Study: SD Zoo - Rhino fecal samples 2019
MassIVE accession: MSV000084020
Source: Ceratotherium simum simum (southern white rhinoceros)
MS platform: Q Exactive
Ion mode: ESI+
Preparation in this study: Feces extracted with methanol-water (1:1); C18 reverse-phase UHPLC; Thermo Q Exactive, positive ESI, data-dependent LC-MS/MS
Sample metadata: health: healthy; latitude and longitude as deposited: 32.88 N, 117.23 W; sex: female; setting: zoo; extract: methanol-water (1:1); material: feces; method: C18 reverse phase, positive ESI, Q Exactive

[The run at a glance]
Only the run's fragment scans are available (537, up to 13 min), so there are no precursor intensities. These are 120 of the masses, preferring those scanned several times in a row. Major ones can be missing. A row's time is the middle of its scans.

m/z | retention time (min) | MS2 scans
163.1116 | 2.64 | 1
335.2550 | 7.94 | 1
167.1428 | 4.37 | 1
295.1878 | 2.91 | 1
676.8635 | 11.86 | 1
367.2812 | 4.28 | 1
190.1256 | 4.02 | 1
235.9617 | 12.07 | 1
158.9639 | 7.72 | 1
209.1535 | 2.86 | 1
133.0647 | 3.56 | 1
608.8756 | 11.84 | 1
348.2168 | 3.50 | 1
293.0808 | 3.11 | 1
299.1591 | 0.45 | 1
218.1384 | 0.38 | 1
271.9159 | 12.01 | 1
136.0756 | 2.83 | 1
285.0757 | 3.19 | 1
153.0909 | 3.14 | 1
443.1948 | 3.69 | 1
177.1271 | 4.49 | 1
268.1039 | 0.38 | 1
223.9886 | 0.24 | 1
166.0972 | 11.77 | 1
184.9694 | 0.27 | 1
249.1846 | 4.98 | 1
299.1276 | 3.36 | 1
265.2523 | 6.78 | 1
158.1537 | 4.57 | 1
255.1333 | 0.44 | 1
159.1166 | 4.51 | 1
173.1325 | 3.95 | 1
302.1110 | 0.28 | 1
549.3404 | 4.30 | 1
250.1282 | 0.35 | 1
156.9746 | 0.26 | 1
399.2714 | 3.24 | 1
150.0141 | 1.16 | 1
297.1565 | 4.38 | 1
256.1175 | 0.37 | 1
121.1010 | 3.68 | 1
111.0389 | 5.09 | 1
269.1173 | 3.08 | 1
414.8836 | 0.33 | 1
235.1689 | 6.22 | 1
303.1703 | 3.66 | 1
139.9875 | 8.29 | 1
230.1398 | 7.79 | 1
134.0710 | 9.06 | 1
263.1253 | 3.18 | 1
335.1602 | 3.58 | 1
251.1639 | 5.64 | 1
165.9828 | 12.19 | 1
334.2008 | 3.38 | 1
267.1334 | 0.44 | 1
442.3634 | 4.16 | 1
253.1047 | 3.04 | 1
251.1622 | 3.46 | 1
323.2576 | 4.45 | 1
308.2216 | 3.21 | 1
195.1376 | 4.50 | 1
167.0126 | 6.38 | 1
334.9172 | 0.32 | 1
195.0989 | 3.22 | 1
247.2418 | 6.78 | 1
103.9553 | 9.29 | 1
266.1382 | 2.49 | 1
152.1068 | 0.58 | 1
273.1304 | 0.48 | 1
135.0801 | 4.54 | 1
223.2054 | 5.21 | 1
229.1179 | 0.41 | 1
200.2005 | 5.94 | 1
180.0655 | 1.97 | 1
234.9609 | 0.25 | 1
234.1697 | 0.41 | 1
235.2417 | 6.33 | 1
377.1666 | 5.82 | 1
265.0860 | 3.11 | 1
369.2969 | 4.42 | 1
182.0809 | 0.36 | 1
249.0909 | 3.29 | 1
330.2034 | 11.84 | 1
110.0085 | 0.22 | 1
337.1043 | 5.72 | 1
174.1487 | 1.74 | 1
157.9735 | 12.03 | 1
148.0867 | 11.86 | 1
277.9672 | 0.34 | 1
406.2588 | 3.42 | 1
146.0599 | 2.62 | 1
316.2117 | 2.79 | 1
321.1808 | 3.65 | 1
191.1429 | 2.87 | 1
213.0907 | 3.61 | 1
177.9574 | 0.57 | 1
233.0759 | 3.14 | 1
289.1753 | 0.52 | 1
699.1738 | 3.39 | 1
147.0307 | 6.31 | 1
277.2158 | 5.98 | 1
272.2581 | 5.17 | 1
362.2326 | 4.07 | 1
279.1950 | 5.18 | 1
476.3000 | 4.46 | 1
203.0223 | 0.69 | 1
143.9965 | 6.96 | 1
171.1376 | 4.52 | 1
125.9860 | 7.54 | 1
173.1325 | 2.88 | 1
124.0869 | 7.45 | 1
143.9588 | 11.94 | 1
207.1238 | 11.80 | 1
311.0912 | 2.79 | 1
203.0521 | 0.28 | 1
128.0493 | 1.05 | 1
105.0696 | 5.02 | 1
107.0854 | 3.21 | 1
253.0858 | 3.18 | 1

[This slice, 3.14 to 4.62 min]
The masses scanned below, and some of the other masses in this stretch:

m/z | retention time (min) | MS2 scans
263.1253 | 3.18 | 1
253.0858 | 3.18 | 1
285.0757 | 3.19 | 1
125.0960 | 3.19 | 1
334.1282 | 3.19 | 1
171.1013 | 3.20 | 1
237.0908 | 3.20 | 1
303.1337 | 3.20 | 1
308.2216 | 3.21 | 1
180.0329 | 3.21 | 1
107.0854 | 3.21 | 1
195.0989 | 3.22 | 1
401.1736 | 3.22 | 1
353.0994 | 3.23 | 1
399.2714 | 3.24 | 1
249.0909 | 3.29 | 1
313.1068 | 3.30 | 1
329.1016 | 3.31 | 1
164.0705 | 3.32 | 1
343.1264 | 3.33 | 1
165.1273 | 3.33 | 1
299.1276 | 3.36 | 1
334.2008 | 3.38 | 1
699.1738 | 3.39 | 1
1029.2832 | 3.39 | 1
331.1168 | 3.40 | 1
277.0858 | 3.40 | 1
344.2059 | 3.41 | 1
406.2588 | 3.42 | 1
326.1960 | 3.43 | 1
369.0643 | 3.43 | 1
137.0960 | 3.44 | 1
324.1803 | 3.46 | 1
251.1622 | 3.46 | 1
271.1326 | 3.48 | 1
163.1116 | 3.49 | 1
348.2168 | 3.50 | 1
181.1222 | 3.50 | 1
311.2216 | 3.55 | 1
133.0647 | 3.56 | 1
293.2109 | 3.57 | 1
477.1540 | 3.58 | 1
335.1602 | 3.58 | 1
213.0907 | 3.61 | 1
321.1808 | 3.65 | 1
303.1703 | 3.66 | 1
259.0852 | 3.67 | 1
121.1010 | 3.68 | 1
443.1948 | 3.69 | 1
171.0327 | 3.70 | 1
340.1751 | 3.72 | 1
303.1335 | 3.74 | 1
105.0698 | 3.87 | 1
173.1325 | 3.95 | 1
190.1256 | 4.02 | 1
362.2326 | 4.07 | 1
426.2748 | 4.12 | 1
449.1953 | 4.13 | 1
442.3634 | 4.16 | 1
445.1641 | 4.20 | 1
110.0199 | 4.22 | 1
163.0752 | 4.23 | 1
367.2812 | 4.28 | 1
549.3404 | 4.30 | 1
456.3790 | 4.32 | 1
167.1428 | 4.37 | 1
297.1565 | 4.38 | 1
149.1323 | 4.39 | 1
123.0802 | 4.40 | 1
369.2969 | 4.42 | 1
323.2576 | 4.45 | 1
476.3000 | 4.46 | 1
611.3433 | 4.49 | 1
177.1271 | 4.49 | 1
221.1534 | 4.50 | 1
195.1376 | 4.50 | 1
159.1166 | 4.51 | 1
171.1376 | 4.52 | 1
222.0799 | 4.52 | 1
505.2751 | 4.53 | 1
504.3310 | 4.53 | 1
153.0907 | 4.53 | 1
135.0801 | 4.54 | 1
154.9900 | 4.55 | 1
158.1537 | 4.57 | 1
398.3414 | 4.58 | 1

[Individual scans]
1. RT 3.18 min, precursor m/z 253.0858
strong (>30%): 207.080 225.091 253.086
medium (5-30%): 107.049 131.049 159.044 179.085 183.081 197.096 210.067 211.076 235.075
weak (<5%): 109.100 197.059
Assigned product ions: 225.091 C15H13O2+, 207.080 C15H11O+. Composition C16H13O3+; not identified further.

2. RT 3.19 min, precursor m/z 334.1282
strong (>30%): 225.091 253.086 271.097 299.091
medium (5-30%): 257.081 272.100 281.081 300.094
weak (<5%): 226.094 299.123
Likely formula C17H16O6 ([M+NH4]+, ion C17H20NO6+).
Chance of each structure for C17H16O6 [M+NH4]+:
0.20 O=C(O)Cc1cc(Cc2ccc(O)c(CC(=O)O)c2)ccc1O
0.04 O=C(O)CCc1ccc(O)c(-c2cc(CC(=O)O)ccc2O)c1 (in silico)
0.76 something else

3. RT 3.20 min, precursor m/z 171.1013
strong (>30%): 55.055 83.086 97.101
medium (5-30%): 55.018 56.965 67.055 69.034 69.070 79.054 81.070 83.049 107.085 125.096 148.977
Composition C9H15O3+; not identified further. Class: Lactones.

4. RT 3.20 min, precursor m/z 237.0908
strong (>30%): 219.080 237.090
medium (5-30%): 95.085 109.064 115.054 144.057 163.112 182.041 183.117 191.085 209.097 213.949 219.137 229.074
Composition C16H13O2+; not identified further. Class: Naphthalenes.

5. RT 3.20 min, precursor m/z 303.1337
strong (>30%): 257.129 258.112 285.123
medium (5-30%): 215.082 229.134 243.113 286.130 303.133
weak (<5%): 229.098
Assigned product ions: 285.123 C16H17N2O3+, 258.112 C15H16NO3+, 257.129 C15H17N2O2+. Likely formula C16H18N2O4 ([M+H]+, ion C16H19N2O4+).
Chance of each structure for C16H18N2O4 [M+H]+:
0.38 C=CC1=C(C)C(=CC2=C(C)C(CCC(=O)O)C(=O)N2)NC1=O
0.35 C=CC1=C(C)C(=O)NC1=CC1=C(C)C(CCC(=O)O)C(=O)N1
0.27 something else

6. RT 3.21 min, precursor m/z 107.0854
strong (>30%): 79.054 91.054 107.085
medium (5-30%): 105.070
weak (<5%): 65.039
Assigned product ions: 91.054 C7H7+, 79.054 C6H7+, 65.039 C5H5+. Composition C8H11+; not identified further.

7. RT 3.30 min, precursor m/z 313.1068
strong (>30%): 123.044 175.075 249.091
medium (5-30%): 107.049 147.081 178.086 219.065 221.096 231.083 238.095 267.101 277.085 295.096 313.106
Composition C18H17O5+; not identified further.

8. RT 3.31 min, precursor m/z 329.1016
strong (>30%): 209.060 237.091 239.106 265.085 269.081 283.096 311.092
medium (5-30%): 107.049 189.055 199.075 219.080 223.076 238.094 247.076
Likely formula C18H16O6 ([M+H]+, ion C18H17O6+).

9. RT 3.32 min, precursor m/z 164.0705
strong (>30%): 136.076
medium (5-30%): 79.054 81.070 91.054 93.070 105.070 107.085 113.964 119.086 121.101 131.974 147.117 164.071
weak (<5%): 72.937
Assigned product ions: 136.076 C8H10NO+, 93.070 C7H9+, 81.070 C6H9+. Composition C9H10NO2+; not identified further.
Chance of each structure for C9H11NO3 [M+H-H2O]+:
0.15 Tyrosine, NC(Cc1ccc(O)cc1)C(=O)O
0.05 2-(2-imino-6-oxocyclohexylidene)propanoic acid, CC(C(=O)O)=C1C(=N)CCCC1=O
0.04 CC(=O)c1c(CO)cnc(C)c1O
0.03 3-Hydroxyphenylalanine, NC(Cc1cccc(O)c1)C(=O)O
0.73 something else

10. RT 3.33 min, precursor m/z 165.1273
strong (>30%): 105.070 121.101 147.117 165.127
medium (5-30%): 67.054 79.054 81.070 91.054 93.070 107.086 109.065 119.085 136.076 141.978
Fragments: 147.117 C11H15+, 121.101 C9H13+, 119.085 C9H11+, 105.070 C8H9+, 93.070 C7H9+, 81.070 C6H9+. Composition C11H17O+; not identified further. Class: Organooxygen compounds.

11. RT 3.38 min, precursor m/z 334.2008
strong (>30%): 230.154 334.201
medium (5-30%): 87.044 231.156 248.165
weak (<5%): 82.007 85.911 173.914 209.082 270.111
Assigned product ions: 248.165 C15H22NO2+, 230.154 C15H20NO+, 87.044 C4H7O2+. Composition C19H28NO4+; not identified further.

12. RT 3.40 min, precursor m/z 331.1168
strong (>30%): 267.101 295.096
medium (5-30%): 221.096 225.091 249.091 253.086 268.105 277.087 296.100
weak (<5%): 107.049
Likely formula C18H18O6 ([M+H]+, ion C18H19O6+).
Chance of each structure for C18H18O6 [M+H]+:
0.26 O=C(O)CCc1ccc(O)c(-c2cc(CCC(=O)O)ccc2O)c1
0.08 O=C(O)CCc1ccc(Oc2cc(CCC(=O)O)ccc2O)cc1
0.66 something else

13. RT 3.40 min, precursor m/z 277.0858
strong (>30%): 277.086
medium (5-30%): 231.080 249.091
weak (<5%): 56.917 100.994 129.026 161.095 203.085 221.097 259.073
Composition C18H13O3+; not identified further.
Chance of each structure:
0.16 Tanshinone I, Cc1coc2c1C(=O)C(=O)c1c-2ccc2c(C)cccc12 as [M+H]+
0.03 3,6-diphenylbenzene-1,2,4,5-tetrol, Oc1c(O)c(-c2ccccc2)c(O)c(O)c1-c1ccccc1 as [M+H-H2O]+
0.81 something else

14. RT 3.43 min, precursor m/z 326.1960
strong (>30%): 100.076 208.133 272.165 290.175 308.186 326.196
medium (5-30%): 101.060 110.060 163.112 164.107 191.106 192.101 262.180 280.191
Composition C17H28NO5+; not identified further.

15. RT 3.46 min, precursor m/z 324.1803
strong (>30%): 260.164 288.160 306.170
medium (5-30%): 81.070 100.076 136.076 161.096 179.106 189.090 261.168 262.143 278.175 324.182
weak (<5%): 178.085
Composition C17H26NO5+; not identified further.

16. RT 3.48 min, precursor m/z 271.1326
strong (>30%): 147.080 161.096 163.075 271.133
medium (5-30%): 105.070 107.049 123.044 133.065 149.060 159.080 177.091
Composition C17H19O3+; not identified further.

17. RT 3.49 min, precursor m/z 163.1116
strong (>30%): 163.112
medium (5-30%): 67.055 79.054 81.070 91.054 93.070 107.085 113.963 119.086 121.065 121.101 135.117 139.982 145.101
Composition C11H15O+; not identified further.

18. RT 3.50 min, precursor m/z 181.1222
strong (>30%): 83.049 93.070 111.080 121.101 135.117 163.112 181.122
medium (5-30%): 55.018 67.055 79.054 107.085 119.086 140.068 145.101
Fragment formulas: 163.112 C11H15O+, 111.080 C7H11O+. Composition C11H17O2+; not identified further.

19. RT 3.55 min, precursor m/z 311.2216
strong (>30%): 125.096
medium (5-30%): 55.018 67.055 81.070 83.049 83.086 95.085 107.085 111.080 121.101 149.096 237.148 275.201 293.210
Peaks explained: 293.210 C18H29O3+, 125.096 C8H13O+. Composition C18H31O4+; not identified further. Class: Fatty Acyls.

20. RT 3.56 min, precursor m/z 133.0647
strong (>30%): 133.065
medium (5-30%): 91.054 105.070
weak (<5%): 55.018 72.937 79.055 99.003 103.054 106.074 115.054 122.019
Composition C9H9O+; not identified further.

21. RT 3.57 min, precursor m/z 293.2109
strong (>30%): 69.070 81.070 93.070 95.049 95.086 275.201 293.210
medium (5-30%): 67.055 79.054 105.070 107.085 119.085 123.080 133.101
Composition C18H29O3+; not identified further. Class: Fatty Acyls.

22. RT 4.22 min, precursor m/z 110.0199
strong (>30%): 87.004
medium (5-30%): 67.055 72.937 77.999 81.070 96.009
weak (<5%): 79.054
Unassigned.

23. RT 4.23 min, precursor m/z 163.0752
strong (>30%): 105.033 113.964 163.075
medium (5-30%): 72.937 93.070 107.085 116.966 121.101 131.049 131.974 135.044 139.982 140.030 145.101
Losses from the precursor: CH4O to 131.049. Composition C10H11O2+; not identified further. A better scan would help confirm this.

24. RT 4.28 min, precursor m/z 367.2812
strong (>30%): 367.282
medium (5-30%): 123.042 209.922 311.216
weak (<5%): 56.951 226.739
Tentative composition C20H40NaO4+. A better scan would help confirm this.

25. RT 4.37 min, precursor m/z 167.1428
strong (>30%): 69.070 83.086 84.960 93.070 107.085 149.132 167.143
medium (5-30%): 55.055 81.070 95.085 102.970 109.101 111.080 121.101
Losses from the precursor: H2O to 149.132, C2H6O to 121.101, C4H8 to 111.080. Fragments: 149.132 C11H17+, 69.070 C5H9+. Composition C11H19O+; not identified further.

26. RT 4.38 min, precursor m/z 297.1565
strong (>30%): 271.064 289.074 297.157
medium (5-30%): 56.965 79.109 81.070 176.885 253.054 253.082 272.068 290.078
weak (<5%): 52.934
Probably not a sample metabolite as such: magnesium adduct ion, MgC9H27N3O4S+.

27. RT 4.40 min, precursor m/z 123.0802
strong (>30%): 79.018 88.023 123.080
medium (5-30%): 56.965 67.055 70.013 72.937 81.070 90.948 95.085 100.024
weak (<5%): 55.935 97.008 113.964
Losses from the precursor: C2H2O to 81.070. Likely formula C8H10O ([M+H]+, ion C8H11O+).

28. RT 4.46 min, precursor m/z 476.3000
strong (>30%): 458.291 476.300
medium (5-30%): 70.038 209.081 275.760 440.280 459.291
Losses from the precursor: 2 H2O to 440.280. Likely formula C27H41NO6 ([M+H]+, ion C27H42NO6+).

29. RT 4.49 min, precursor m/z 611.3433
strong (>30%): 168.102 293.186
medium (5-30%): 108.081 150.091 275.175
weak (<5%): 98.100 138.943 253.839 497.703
Likely formula C33H46N4O7 ([M+H]+, ion C33H47N4O7+). Class: Tetrapyrroles and derivatives. A better scan would help confirm this.

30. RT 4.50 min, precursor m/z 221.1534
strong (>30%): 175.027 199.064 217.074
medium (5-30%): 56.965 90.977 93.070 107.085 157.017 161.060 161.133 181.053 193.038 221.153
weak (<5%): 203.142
Assigned product ions: 203.142 C14H19O+, 161.133 C12H17+, 107.085 C8H11+, 93.070 C7H9+. Tentative composition C14H21O2+. Much of the strong signal is not assigned to this ion.

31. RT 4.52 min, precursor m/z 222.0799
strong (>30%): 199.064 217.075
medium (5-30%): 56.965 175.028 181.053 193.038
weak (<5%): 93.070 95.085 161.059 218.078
Probably not a sample metabolite as such: calcium adduct ion, CaC10H16NO2+.

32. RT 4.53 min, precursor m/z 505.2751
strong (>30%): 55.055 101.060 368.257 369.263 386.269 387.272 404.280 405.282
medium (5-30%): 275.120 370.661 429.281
By mass alone: 101.060 C5H9O2+, 55.055 C4H7+.

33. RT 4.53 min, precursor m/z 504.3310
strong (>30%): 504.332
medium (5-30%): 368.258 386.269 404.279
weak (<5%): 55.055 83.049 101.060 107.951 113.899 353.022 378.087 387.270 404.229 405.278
Assigned ions: 404.279 C24H38NO4+, 386.269 C24H36NO3+, 368.258 C24H34NO2+. Likely formula C29H45NO6 ([M+H]+, ion C29H46NO6+).

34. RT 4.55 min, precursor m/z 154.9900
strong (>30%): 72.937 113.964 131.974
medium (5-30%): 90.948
Likely inorganic or metal-containing ion.

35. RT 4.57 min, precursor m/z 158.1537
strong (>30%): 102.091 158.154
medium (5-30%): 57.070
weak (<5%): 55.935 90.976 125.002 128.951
Losses from the precursor: C4H8 to 102.091. Likely formula C9H19NO ([M+H]+, ion C9H20NO+). A better scan would help confirm this.
Chance of each structure for C9H19NO [M+H]+:
0.05 3-methyl-N-(2-methylpropyl)butanamide, CC(C)CNC(=O)CC(C)C
0.05 N-(2-methylpropyl)pentanamide, CCCCC(=O)NCC(C)C
0.04 N,N-dibutylformamide, CCCCN(C=O)CCCC
0.86 something else

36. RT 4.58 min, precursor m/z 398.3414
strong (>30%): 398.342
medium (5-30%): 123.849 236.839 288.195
Tentative composition C27H44NO+.

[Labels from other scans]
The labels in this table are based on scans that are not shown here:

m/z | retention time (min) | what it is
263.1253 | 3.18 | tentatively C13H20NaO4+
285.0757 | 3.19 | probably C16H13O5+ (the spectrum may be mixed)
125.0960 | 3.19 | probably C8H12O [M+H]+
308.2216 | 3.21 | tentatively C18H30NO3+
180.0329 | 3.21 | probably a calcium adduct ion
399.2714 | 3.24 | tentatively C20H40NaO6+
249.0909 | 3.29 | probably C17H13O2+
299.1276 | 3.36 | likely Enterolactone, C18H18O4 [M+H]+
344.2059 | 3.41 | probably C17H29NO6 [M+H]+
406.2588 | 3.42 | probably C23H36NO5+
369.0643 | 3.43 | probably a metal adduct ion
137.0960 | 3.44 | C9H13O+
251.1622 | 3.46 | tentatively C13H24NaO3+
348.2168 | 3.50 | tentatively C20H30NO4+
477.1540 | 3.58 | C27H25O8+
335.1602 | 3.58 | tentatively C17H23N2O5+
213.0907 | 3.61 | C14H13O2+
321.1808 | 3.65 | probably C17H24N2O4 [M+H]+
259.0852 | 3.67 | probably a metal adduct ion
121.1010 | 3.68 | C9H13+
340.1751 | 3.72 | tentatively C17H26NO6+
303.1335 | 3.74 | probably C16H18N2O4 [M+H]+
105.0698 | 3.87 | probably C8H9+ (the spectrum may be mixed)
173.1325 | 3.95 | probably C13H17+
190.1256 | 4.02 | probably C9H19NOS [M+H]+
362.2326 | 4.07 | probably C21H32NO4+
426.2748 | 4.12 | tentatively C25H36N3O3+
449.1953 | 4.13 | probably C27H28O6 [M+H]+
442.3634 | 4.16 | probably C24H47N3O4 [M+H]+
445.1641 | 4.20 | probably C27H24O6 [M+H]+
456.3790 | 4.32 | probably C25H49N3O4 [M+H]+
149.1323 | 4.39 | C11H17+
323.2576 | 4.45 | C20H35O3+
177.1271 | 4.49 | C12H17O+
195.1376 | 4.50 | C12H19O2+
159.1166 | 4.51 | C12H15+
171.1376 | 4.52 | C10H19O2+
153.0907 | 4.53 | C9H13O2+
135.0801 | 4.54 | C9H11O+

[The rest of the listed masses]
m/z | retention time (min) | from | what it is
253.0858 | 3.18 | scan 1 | C16H13O3+
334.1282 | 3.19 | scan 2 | probably C17H16O6 [M+NH4]+
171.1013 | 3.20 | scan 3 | C9H15O3+
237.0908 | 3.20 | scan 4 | C16H13O2+
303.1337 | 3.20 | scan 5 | probably C16H18N2O4 [M+H]+
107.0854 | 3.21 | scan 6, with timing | probably [M+H-H2O]+ of the molecule that gives 125.0960 (C8H12O)
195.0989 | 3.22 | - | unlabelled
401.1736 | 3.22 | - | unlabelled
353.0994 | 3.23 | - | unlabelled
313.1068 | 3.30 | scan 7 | C18H17O5+
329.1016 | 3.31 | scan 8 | probably C18H16O6 [M+H]+
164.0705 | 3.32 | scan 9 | C9H10NO2+
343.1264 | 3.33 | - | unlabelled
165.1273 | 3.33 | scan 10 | C11H17O+
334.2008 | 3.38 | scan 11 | C19H28NO4+
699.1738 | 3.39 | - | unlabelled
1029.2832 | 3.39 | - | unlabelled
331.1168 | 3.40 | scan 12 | probably C18H18O6 [M+H]+
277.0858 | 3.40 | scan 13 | C18H13O3+
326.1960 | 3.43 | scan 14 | C17H28NO5+
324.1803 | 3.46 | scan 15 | C17H26NO5+
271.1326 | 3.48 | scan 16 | C17H19O3+
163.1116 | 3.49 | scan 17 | C11H15O+
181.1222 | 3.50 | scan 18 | C11H17O2+
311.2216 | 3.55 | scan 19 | C18H31O4+
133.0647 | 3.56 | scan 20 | C9H9O+
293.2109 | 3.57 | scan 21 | C18H29O3+
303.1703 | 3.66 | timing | probably [M+H-H2O]+ of the molecule that gives 321.1808 (C17H24N2O4)
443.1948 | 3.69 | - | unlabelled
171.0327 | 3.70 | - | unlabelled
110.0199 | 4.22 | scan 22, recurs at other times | unlabelled (perhaps background, or a peak's tail)
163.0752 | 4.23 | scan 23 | probably C10H11O2+
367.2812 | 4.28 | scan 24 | tentatively C20H40NaO4+
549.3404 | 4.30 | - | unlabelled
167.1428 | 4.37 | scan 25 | C11H19O+
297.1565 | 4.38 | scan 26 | probably a magnesium adduct ion
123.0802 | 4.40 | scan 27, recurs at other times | probably C8H10O [M+H]+ (perhaps background, or a peak's tail)
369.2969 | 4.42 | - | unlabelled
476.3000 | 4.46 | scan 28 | probably C27H41NO6 [M+H]+
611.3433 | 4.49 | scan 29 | probably C33H46N4O7 [M+H]+
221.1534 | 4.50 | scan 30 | tentatively C14H21O2+ (the spectrum may be mixed)
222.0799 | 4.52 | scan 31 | probably a calcium adduct ion
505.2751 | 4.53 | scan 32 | unlabelled
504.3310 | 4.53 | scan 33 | probably C29H45NO6 [M+H]+
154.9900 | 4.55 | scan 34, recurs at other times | probably an inorganic or metal-containing ion (perhaps background, or a peak's tail)
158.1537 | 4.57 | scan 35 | probably C9H19NO [M+H]+
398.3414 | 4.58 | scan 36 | tentatively C27H44NO+

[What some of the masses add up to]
- At 3.19 min, 2 masses probably come from one molecule, C8H12O: 125.0960 [M+H]+ and 107.0854 [M+H-H2O]+.
- At 3.65 min, 2 masses probably come from one molecule, C17H24N2O4: 321.1808 [M+H]+ and 303.1703 [M+H-H2O]+.